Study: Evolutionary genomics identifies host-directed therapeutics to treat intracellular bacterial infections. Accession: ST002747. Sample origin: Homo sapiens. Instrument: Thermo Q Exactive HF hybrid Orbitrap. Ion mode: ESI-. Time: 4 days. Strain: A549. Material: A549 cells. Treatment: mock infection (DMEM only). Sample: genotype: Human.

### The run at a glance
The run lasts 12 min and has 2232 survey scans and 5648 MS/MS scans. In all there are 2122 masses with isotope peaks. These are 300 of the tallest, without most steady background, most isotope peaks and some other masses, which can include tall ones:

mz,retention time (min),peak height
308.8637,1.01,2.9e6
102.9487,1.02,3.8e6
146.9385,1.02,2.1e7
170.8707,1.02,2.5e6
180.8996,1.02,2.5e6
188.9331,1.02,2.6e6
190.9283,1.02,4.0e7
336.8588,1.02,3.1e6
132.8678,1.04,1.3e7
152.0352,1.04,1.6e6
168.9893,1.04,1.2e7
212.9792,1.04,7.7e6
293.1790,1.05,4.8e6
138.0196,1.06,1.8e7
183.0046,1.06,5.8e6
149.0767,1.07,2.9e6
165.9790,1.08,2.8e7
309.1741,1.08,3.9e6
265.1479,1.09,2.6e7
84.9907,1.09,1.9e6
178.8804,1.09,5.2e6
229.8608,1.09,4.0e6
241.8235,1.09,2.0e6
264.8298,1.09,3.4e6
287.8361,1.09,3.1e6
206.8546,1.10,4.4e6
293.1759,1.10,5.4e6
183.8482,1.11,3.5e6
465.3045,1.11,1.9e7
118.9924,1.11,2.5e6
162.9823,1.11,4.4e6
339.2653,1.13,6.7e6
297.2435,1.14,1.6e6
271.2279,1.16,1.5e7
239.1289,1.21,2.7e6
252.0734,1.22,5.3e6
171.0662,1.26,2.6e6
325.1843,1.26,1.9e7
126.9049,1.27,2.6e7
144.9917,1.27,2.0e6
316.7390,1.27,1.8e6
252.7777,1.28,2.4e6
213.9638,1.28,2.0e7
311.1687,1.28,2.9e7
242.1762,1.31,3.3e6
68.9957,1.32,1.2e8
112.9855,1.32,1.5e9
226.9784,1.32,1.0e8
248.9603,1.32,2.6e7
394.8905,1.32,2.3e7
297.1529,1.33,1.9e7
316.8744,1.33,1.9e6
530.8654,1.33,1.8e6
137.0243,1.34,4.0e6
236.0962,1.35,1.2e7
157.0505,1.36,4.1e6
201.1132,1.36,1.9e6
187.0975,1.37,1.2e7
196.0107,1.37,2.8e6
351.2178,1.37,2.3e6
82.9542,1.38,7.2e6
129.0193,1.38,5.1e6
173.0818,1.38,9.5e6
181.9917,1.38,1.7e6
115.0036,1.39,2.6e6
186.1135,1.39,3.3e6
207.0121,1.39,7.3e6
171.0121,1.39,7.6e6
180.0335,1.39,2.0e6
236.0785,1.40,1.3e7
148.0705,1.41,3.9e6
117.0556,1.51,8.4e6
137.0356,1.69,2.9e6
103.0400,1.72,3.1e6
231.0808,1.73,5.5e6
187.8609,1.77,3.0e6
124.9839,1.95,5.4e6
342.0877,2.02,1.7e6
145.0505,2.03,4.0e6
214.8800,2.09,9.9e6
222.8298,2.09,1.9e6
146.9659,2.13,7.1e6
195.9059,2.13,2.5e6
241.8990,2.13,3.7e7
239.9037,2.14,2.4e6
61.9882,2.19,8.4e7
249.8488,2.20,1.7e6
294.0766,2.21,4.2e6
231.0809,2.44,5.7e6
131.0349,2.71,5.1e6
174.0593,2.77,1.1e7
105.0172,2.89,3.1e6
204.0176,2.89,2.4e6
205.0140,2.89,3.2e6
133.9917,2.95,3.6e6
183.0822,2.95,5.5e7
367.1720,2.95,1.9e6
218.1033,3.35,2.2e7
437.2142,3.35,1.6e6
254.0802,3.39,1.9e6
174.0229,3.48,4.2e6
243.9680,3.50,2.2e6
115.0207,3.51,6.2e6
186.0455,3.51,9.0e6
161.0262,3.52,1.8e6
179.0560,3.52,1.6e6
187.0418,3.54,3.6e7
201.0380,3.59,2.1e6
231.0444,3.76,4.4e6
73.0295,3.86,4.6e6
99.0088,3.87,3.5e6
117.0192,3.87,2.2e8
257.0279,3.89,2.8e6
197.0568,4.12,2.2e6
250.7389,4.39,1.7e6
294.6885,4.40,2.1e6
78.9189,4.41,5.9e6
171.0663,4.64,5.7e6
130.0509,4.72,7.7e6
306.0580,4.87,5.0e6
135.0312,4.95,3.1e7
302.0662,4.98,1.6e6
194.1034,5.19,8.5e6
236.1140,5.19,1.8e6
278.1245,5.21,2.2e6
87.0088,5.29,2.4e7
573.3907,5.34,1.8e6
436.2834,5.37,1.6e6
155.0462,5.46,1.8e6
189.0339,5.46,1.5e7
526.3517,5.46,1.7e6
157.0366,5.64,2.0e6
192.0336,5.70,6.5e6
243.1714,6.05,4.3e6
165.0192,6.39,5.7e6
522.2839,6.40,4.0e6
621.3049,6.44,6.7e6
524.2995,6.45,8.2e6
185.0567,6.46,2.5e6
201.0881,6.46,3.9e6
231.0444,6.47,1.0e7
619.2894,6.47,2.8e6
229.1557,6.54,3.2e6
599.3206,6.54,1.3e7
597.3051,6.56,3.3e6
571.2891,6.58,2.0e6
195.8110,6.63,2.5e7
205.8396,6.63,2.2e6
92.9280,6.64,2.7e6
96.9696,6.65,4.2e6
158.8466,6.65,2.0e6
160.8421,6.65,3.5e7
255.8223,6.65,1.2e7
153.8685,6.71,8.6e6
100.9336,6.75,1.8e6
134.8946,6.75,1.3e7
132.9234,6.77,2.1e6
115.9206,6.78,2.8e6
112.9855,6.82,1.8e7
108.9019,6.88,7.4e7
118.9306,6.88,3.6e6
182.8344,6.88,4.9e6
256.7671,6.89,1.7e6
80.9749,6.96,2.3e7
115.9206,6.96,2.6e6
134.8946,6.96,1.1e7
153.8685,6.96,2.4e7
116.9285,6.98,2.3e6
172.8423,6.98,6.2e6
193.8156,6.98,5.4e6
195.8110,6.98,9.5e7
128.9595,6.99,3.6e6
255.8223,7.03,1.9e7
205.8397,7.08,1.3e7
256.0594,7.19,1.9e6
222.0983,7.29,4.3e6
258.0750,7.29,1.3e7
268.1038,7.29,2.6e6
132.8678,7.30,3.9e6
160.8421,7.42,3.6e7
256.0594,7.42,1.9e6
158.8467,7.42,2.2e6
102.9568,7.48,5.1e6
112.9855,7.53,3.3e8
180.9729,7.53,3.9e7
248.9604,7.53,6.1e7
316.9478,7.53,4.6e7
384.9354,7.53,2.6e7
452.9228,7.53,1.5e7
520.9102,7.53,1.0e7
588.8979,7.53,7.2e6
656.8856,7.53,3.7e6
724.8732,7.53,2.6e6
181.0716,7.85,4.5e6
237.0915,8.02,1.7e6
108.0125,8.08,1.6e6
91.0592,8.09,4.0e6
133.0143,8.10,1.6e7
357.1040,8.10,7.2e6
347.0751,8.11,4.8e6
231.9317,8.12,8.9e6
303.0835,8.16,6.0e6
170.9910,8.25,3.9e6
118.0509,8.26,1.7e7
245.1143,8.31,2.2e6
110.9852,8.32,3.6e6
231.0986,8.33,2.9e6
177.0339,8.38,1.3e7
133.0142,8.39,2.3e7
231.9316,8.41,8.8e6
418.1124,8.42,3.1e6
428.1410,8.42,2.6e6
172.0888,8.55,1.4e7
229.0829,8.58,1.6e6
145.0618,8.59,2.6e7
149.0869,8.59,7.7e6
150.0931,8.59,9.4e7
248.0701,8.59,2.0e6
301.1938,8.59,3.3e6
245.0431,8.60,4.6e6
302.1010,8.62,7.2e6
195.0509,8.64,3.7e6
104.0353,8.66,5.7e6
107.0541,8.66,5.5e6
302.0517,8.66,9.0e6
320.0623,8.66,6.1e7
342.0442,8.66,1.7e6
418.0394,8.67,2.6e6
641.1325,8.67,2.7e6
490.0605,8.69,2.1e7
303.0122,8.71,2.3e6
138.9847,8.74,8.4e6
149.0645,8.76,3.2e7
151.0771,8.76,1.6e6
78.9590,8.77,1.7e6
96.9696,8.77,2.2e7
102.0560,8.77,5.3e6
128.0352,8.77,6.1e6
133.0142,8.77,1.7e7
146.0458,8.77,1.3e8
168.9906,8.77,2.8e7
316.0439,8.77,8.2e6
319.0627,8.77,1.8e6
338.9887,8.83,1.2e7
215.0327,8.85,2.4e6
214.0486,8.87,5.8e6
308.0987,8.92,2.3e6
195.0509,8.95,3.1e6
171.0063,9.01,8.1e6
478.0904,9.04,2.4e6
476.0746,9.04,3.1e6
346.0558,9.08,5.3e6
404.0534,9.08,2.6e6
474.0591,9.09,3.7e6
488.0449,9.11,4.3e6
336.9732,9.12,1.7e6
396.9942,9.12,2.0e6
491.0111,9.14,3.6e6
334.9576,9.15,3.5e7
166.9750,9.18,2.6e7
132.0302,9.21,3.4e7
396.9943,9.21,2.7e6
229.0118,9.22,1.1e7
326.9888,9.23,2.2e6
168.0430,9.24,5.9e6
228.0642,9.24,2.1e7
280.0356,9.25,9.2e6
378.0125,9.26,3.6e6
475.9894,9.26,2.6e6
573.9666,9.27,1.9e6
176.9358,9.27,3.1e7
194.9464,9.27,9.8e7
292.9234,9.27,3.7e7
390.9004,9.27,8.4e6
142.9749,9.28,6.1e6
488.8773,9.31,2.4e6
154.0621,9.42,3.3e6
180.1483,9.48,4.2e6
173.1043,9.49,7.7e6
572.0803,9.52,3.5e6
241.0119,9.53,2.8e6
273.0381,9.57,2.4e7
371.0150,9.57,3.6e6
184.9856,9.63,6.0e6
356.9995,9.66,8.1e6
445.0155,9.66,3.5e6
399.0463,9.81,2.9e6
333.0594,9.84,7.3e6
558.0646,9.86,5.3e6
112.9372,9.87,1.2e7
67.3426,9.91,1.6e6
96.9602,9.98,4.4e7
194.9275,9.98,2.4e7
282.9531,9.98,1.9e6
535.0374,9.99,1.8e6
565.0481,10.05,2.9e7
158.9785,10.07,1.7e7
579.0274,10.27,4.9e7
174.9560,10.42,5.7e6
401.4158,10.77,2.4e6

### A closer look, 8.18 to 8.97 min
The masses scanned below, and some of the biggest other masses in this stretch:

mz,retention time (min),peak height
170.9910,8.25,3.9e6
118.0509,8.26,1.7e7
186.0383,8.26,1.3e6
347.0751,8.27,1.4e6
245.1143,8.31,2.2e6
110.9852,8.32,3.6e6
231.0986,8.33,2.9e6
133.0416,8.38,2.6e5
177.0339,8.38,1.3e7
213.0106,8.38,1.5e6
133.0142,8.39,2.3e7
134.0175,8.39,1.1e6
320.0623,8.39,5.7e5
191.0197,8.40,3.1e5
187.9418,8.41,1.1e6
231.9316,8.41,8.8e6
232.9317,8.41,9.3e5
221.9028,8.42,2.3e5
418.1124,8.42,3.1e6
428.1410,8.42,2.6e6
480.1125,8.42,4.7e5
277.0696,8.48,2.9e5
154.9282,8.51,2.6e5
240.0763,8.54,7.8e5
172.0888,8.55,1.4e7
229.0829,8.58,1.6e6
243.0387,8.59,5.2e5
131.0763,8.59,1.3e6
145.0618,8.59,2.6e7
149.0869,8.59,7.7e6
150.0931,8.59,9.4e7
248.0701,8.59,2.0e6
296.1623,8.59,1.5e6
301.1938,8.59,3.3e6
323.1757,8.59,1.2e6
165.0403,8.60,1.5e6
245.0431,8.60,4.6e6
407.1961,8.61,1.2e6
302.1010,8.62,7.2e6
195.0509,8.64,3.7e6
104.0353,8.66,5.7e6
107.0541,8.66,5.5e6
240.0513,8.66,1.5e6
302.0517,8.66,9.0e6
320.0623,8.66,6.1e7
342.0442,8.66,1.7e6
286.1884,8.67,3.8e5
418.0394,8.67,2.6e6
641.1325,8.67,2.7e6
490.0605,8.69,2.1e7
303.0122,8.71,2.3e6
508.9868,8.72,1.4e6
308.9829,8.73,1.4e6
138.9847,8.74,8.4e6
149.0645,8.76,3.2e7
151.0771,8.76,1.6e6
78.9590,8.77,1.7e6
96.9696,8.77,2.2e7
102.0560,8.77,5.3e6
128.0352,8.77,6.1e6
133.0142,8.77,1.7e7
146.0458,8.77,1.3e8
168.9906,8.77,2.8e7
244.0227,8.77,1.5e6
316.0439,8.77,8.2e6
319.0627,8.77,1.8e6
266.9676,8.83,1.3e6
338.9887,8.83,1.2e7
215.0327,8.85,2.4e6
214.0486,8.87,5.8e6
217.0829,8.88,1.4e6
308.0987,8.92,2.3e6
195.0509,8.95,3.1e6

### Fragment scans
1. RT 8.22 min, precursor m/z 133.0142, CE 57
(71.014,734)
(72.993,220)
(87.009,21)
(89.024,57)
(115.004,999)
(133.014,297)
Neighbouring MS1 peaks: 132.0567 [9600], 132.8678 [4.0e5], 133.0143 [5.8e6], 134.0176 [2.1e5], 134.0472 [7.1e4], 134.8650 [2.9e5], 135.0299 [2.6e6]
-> The ion is C4H5O5-. Class: Hydroxy acids and derivatives.
Peaks:
133.014: precursor
115.004: C4H3O4- loss of H2O
89.024: C3H5O3- loss of CO2
72.993: C2HO3- loss of C2H4O2
71.014: C3H3O2- loss of CH2O3

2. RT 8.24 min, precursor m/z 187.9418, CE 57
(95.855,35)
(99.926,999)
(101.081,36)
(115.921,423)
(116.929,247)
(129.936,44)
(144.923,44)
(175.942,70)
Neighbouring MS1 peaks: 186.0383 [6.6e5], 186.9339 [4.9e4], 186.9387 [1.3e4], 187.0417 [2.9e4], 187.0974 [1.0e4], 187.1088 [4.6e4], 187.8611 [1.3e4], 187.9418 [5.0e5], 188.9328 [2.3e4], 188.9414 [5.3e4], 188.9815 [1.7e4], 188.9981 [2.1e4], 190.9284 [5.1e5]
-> Likely inorganic or metal-containing ion.

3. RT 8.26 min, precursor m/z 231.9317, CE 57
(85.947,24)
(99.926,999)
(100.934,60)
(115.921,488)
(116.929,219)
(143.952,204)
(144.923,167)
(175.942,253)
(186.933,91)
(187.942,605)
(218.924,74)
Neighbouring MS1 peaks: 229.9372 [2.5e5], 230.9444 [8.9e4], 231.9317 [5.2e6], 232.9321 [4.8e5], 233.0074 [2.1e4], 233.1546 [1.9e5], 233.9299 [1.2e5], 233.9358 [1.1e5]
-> Likely inorganic or metal-containing ion.

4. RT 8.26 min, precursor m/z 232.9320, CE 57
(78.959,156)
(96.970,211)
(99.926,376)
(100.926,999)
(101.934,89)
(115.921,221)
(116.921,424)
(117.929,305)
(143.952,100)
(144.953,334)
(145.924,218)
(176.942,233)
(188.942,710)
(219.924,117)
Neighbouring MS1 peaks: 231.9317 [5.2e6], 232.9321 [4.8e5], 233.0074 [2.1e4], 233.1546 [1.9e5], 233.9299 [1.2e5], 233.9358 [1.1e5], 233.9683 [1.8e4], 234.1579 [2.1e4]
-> Likely inorganic or metal-containing ion.

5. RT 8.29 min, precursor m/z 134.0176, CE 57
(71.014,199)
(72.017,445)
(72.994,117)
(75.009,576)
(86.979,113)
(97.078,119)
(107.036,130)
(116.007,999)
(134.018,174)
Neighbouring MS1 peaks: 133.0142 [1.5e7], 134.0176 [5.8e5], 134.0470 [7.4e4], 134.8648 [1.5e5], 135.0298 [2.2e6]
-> The ion is C4H5O5-. What was isolated is the M+1 isotope of that ion.

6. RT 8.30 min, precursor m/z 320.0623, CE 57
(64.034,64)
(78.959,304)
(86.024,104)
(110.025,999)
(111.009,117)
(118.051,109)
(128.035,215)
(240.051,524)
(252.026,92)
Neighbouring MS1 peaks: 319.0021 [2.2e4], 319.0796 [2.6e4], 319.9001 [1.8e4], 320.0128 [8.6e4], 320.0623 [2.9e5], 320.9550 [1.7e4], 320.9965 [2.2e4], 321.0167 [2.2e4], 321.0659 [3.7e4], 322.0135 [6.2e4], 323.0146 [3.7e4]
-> The ion is C11H14NO10-. Class: Carboxylic acids and derivatives.
Peaks:
240.051: C10H10NO6- loss of CH4O4
128.035: C5H6NO3- loss of C6H8O7
118.051: C4H8NO3-
111.009: C5H3O3-
110.025: C5H4NO2-
86.024: C3H4NO2-

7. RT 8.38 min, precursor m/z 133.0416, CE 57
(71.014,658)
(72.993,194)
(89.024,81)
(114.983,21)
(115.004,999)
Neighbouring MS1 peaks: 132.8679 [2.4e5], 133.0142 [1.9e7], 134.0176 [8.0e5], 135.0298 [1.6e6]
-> Unknown. The spectrum may be mixed.

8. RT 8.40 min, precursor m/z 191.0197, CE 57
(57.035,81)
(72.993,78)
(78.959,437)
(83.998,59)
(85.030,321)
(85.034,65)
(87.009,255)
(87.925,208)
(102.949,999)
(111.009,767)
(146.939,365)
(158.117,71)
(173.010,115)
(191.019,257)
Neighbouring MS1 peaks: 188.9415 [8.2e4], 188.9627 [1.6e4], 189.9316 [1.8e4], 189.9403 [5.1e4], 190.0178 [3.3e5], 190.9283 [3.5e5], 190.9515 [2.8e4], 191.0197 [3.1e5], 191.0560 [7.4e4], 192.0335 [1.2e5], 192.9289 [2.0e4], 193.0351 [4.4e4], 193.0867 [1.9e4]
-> [M-H]- of C6H8O7, probably Citric acid, O=C(O)CC(O)(CC(=O)O)C(=O)O. The spectrum may be mixed.

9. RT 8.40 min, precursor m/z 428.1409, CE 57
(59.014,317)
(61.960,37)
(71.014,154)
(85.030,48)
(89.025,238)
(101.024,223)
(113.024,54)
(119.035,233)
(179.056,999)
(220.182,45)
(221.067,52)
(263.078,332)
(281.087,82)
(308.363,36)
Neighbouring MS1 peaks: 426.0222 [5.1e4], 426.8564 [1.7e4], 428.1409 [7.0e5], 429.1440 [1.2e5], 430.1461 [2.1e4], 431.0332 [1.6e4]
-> [M+HCOO]- of C14H25NO11; a weak lead is Gal.beta.1-4GlcNAc, CC(=O)NC1C(O)OC(CO)C(OC2OC(CO)C(O)C(O)C2O)C1O or something close to it. Class: Organooxygen compounds.
Peaks:
281.087: C10H17O9- loss of C5H9NO4
263.078: C10H15O8- loss of C5H11NO5
221.067: C8H13O7-
179.056: C6H11O6-
119.035: C4H7O4-
113.024: C5H5O3-
101.024: C4H5O3-
89.025: C3H5O3-
85.030: C4H5O2-
71.014: C3H3O2-
59.014: C2H3O2-

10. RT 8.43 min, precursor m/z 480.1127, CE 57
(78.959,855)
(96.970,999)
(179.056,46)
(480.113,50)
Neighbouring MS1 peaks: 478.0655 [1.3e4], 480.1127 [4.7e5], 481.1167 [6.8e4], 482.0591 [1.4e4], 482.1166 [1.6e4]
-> Ranked ion formulas (unconfirmed): C14H27NO15P-, score 0.89. Top candidate: [M-H]- of C14H28NO15P. Assuming C14H27NO15P-: fragment formulas: 179.056 C6H11O6-, 96.970 H2O4P-, 78.959 O3P-.

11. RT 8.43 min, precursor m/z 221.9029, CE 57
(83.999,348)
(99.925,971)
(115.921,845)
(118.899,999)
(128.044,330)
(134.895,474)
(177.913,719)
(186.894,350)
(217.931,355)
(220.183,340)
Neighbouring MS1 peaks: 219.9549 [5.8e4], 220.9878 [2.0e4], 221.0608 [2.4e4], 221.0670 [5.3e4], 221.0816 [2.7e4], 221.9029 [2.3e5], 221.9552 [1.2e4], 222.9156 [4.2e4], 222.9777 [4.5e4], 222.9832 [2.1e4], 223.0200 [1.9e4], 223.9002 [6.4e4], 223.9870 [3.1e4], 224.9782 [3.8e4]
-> Likely inorganic or metal-containing ion.

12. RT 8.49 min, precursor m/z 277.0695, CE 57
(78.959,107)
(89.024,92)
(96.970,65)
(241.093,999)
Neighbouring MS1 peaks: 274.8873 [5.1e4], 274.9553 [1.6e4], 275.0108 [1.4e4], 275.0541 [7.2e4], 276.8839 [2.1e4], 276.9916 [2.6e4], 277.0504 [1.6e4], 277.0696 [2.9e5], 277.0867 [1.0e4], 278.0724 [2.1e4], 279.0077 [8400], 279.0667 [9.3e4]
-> [M+Cl]- of C8H18O8, probably OCC(O)C(O)C(O)C(O)C(O)C(O)CO.
Peaks:
241.093: C8H17O8- loss of HCl
96.970: CH2ClO3- loss of C7H16O5
89.024: C3H5O3-
78.959: CClO2-
Ranked candidates for C8H18O8 [M+Cl]-:
OCC(O)C(O)C(O)C(O)C(O)C(O)CO 76%
none of these 24%

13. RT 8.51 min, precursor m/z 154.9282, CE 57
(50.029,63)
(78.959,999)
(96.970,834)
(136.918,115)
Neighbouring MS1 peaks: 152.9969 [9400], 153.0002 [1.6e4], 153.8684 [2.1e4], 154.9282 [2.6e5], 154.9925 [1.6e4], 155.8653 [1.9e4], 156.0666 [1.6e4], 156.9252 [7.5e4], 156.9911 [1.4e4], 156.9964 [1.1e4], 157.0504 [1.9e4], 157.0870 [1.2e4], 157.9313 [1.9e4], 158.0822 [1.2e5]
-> Likely inorganic or metal-containing ion.

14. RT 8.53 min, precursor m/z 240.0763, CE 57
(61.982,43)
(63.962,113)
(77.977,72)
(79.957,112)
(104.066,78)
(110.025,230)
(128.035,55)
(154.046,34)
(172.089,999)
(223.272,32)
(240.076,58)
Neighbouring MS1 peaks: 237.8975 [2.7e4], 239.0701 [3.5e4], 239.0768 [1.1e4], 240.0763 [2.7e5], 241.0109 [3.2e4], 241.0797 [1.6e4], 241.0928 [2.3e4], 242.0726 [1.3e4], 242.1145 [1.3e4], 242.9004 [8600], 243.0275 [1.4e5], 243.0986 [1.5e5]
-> No confident match or formula.

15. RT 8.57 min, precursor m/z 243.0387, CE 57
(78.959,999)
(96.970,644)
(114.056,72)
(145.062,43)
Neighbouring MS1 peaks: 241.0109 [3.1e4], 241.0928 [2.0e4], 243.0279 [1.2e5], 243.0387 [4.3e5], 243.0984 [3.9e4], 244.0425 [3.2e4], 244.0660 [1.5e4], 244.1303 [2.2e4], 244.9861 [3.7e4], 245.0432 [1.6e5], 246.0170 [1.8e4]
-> Likely formula C5H13N2O7P ([M-H]-, ion C5H12N2O7P-).
Peaks:
145.062: C5H9N2O3- loss of H3PO4
114.056: C5H8NO2- loss of H4NO5P
96.970: H2O4P- loss of C5H10N2O3
78.959: O3P- loss of C5H12N2O4

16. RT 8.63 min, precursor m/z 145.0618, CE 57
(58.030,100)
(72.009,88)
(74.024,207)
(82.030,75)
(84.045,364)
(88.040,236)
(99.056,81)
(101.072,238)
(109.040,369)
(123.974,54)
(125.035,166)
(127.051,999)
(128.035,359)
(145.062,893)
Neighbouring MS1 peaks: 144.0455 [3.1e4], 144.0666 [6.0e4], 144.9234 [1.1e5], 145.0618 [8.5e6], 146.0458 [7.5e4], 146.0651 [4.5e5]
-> Level 2: Glutamine | C5H10N2O3 | [M-H]- | O=C(O)C(N)CCC(=N)O The spectrum does not separate it from Ala-gly (CC(N)C(=O)NCC(=O)O). Compound class: Organic acids and derivatives > Carboxylic acids and derivatives.
Peaks:
145.062: precursor
128.035: C5H6NO3- loss of NH3
127.051: C5H7N2O2- loss of H2O
109.040: C5H5N2O- loss of 2 H2O
101.072: C4H9N2O- loss of CO2
84.045: C4H6NO- loss of CH3NO2
74.024: C2H4NO2- loss of C3H5NO
72.009: C2H2NO2- loss of C3H7NO
58.030: C2H4NO- loss of C3H5NO2

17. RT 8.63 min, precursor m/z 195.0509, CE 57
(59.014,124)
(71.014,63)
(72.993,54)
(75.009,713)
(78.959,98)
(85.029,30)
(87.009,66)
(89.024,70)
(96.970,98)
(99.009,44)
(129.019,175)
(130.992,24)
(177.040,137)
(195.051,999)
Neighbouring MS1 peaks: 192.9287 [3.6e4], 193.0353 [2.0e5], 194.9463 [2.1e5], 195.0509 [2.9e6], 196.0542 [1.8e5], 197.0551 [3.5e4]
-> Tentative: Gluconic acid (C6H12O7, [M-H]-), O=C(O)C(O)C(O)C(O)C(O)CO, or a close isomer.
Peaks:
195.051: precursor
177.040: C6H9O6- loss of H2O
129.019: C5H5O4-
99.009: C4H3O3-
89.024: C3H5O3- loss of C3H6O4
87.009: C3H3O3- loss of C3H8O4
85.029: C4H5O2- loss of C2H6O5
75.009: C2H3O3- loss of C4H8O4
72.993: C2HO3- loss of C4H10O4
71.014: C3H3O2- loss of C3H8O5
59.014: C2H3O2- loss of C4H8O5

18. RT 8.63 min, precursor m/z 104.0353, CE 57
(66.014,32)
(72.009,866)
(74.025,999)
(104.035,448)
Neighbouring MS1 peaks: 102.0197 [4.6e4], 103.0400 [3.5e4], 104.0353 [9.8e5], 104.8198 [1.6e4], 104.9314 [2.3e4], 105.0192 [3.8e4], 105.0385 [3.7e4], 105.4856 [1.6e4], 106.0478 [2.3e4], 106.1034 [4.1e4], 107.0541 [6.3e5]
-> Likely formula C3H7NO3 ([M-H]-, ion C3H6NO3-).
Peaks:
104.035: precursor
74.025: C2H4NO2- loss of CH2O
72.009: C2H2NO2- loss of CH4O
Ranked candidates for C3H7NO3 [M-H]-:
SERINE, NC(CO)C(=O)O 44%
2,3-dihydroxypropanamide, NC(=O)C(O)CO 11%
none of these 45%

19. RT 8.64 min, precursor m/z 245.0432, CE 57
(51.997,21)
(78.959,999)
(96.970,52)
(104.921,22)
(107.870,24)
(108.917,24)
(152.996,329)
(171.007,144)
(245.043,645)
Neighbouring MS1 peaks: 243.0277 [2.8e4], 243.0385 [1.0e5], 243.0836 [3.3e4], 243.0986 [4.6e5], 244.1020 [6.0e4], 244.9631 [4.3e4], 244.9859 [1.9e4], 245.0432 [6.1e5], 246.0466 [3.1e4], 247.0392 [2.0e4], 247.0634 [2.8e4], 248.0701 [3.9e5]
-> The ion is C6H14O8P-.
Peaks:
245.043: precursor
171.007: C3H8O6P- loss of C3H6O2
152.996: C3H6O5P- loss of C3H8O3
96.970: H2O4P- loss of C6H12O4
78.959: O3P- loss of C6H14O5

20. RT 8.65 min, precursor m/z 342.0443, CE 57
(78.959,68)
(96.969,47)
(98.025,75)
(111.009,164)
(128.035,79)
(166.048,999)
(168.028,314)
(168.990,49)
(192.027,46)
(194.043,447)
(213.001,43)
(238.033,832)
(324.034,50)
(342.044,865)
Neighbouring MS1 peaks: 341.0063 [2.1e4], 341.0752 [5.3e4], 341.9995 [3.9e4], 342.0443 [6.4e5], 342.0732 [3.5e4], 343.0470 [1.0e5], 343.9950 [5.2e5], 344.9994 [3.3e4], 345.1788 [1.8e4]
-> Likely formula C11H15NO10 ([M+Na-2H]-, ion C11H13NNaO10-). Class: Carboxylic acids and derivatives. Another ion of the same compound would help confirm this.
Peaks:
342.044: precursor
324.034: C11H11NNaO9- loss of H2O
238.033: C8H9NNaO6- loss of C3H4O4
213.001: C6H6NaO7- loss of C5H7NO3
194.043: C7H9NNaO4- loss of C4H4O6
192.027: C7H7NNaO4- loss of C4H6O6
168.028: C5H7NNaO4- loss of C6H6O6
166.048: C6H9NNaO3- loss of C5H4O7
128.035: C5H6NO3-
111.009: C5H3O3-
98.025: C4H4NO2-

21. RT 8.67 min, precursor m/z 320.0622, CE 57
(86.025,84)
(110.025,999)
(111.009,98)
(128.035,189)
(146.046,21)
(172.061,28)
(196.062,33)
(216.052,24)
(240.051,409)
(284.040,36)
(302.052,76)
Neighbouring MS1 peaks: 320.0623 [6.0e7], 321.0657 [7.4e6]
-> Elutes with scan 20, and together they fit one molecule, C11H15NO10, as [M+Na-2H]- there and [M-H]- here. So this ion is probably C11H14NO10-.
Peaks:
302.052: C11H12NO9- loss of H2O
240.051: C10H10NO6- loss of CH4O4
128.035: C5H6NO3- loss of C6H8O7
111.009: C5H3O3-
110.025: C5H4NO2-
86.025: C3H4NO2-

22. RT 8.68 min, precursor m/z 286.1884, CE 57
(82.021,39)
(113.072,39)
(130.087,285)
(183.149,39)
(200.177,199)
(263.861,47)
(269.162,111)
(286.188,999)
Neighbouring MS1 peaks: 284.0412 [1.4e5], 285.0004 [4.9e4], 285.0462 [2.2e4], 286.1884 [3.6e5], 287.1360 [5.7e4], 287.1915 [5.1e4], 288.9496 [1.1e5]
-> Likely formula C12H25N5O3 ([M-H]-, ion C12H24N5O3-). Class: Carboxylic acids and derivatives.
Peaks:
286.188: precursor
269.162: C12H21N4O3- loss of NH3
200.177: C10H22N3O- loss of C2H2N2O2
130.087: C6H12NO2- loss of C6H12N4O
113.072: C5H9N2O- loss of C7H15N3O2
Ranked candidates for C12H25N5O3 [M-H]-:
Arginylleucine, CC(C)CC(NC(=O)C(N)CCCNC(=N)N)C(=O)O 28%
CCC(C)C(NC(=O)C(N)CCCN=C(N)N)C(=O)O 14%
none of these 58%

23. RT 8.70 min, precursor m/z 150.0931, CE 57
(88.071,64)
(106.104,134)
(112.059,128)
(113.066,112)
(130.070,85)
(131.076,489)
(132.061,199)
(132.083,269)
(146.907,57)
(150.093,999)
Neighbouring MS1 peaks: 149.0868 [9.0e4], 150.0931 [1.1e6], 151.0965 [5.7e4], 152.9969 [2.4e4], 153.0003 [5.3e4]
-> Neutral losses: H2O to 132.083, CO2 to 106.104.

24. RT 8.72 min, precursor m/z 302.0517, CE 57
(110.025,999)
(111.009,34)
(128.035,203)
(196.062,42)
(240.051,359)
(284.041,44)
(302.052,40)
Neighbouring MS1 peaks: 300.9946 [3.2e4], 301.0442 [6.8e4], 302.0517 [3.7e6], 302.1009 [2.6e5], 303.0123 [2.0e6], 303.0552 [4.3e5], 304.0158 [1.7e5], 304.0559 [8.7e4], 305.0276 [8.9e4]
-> The ion is C11H12NO9-. Class: Carboxylic acids and derivatives.
Peaks:
302.052: precursor
284.041: C11H10NO8- loss of H2O
240.051: C10H10NO6- loss of CH2O3
196.062: C9H10NO4- loss of C2H2O5
128.035: C5H6NO3- loss of C6H6O6
110.025: C5H4NO2- loss of C6H8O7

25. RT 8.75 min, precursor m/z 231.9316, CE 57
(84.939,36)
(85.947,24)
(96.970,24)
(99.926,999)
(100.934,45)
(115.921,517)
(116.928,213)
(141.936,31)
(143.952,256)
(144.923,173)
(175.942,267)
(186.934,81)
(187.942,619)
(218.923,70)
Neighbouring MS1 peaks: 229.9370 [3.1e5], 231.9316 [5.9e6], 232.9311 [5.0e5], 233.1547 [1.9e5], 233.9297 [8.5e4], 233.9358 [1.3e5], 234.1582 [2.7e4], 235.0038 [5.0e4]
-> Likely inorganic or metal-containing ion.

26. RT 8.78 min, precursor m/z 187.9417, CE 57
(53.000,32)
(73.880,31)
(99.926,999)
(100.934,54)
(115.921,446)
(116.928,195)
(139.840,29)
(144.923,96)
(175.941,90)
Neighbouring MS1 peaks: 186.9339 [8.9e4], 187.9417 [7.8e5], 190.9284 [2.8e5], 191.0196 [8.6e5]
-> Likely inorganic or metal-containing ion.

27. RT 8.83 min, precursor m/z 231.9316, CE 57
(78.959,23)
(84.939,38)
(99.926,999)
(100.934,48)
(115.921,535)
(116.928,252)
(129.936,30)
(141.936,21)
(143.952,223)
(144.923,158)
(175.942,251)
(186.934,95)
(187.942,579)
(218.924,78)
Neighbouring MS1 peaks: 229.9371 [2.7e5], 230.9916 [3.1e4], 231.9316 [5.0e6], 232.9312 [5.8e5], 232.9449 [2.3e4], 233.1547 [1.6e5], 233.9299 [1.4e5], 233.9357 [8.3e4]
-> Likely inorganic or metal-containing ion.

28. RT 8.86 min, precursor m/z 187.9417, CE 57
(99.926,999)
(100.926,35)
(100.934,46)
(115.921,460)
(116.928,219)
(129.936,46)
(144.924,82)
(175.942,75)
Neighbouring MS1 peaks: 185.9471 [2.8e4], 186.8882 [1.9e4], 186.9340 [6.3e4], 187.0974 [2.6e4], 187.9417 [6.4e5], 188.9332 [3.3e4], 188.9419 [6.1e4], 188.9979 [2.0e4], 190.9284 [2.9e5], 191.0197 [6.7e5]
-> Likely inorganic or metal-containing ion.

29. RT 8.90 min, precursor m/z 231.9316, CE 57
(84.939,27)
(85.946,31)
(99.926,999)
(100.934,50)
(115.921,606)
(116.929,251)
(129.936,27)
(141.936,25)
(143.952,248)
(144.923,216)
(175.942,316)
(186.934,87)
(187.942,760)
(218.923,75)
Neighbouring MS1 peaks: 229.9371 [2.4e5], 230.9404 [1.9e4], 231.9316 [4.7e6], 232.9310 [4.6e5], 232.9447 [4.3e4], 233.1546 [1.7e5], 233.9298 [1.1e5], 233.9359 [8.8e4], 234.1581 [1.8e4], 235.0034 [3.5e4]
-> Likely inorganic or metal-containing ion.

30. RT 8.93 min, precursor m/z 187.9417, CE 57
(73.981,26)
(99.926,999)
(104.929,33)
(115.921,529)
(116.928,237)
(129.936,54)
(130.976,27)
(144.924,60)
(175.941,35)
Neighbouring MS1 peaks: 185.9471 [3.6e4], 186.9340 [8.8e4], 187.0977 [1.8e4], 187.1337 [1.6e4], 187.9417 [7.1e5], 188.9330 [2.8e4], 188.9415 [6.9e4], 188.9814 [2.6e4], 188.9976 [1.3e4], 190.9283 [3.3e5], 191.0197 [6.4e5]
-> Likely inorganic or metal-containing ion.

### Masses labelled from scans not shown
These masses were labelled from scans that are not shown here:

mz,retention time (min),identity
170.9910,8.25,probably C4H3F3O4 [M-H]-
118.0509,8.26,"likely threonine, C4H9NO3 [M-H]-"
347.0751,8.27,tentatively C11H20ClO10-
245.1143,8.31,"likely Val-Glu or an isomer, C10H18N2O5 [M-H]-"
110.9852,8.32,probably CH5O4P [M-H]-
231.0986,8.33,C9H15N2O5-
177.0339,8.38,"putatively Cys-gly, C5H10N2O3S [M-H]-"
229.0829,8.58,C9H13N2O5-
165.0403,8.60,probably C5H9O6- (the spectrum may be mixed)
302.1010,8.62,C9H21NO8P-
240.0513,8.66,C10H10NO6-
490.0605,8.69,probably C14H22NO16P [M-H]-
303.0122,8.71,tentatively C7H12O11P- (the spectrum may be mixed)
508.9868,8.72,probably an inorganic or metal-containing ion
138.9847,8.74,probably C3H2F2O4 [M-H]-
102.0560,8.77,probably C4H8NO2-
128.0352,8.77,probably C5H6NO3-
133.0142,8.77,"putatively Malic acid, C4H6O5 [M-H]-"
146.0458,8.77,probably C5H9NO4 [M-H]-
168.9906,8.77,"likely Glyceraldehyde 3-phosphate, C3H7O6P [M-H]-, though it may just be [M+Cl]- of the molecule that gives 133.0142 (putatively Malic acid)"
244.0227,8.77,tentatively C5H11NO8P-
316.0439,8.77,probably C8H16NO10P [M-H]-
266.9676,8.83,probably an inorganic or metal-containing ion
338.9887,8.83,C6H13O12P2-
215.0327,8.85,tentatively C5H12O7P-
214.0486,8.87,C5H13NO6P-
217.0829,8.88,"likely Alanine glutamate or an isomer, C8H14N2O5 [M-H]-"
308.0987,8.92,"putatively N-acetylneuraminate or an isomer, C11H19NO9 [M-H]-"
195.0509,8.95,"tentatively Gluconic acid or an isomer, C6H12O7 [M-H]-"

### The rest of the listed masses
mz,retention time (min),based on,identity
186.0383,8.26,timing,probably [M-H+HCOONa]- of the molecule that gives 118.0509 (likely threonine)
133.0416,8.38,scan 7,unknown
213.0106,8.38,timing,probably [M+Cl]- of the molecule that gives 177.0339 (putatively Cys-gly)
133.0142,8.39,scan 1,C4H5O5-
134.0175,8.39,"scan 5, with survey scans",probably an isotope peak of 133.0142
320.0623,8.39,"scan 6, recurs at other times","C11H14NO10- (perhaps background, or a peak's tail)"
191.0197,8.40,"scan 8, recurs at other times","likely Citric acid, C6H8O7 [M-H]- (the spectrum may be mixed) (perhaps background, or a peak's tail)"
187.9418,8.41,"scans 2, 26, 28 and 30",probably an inorganic or metal-containing ion
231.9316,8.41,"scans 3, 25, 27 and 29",probably an inorganic or metal-containing ion
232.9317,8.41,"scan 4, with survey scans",probably an isotope peak of 231.9316
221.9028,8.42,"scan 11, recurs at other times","probably an inorganic or metal-containing ion (perhaps background, or a peak's tail)"
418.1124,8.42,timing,probably [M+Cl]- of the molecule that gives 428.1410 (tentatively Gal.beta.1-4GlcNAc or an isomer)
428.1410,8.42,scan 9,"tentatively Gal.beta.1-4GlcNAc or an isomer, C14H25NO11 [M+HCOO]-"
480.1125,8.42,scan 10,unknown
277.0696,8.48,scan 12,"likely OCC(O)C(O)C(O)C(O)C(O)C(O)CO, C8H18O8 [M+Cl]-"
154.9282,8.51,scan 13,probably an inorganic or metal-containing ion
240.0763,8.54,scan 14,unknown
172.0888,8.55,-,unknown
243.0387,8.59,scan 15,probably C5H13N2O7P [M-H]-
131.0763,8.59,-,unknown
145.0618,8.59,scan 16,"putatively Glutamine or an isomer, C5H10N2O3 [M-H]-"
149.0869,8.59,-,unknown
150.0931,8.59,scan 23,unknown
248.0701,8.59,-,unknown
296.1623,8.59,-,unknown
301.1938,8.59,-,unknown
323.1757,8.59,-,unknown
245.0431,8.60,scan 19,C6H14O8P-
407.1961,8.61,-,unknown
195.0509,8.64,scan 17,"tentatively Gluconic acid or an isomer, C6H12O7 [M-H]-"
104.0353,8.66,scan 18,probably C3H7NO3 [M-H]-
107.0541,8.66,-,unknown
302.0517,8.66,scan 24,C11H12NO9-
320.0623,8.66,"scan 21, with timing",probably [M-H]- of the molecule that gives 342.0442 (C11H15NO10)
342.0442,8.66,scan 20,probably C11H15NO10 [M+Na-2H]-
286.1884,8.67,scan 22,probably C12H25N5O3 [M-H]-
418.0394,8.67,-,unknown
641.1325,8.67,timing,probably [2M-H]- of the molecule that gives 342.0442 (C11H15NO10)
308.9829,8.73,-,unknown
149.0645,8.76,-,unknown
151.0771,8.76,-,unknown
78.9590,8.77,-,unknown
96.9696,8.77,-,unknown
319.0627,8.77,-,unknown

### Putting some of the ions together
- At 8.26 min, 2 masses probably come from one molecule, likely threonine (C4H9NO3): 118.0509 [M-H]- and 186.0383 [M-H+HCOONa]-.
- At 8.38 min, 2 masses probably come from one molecule, putatively Cys-gly (C5H10N2O3S): 177.0339 [M-H]- and 213.0106 [M+Cl]-.
- At 8.42 min, 2 masses probably come from one molecule, tentatively Gal.beta.1-4GlcNAc or an isomer (C14H25NO11): 428.1410 [M+HCOO]- and 418.1124 [M+Cl]-.
- At 8.66 min, 3 masses probably come from one molecule, C11H15NO10: 342.0442 [M+Na-2H]-, 320.0623 [M-H]- and 641.1325 [2M-H]-.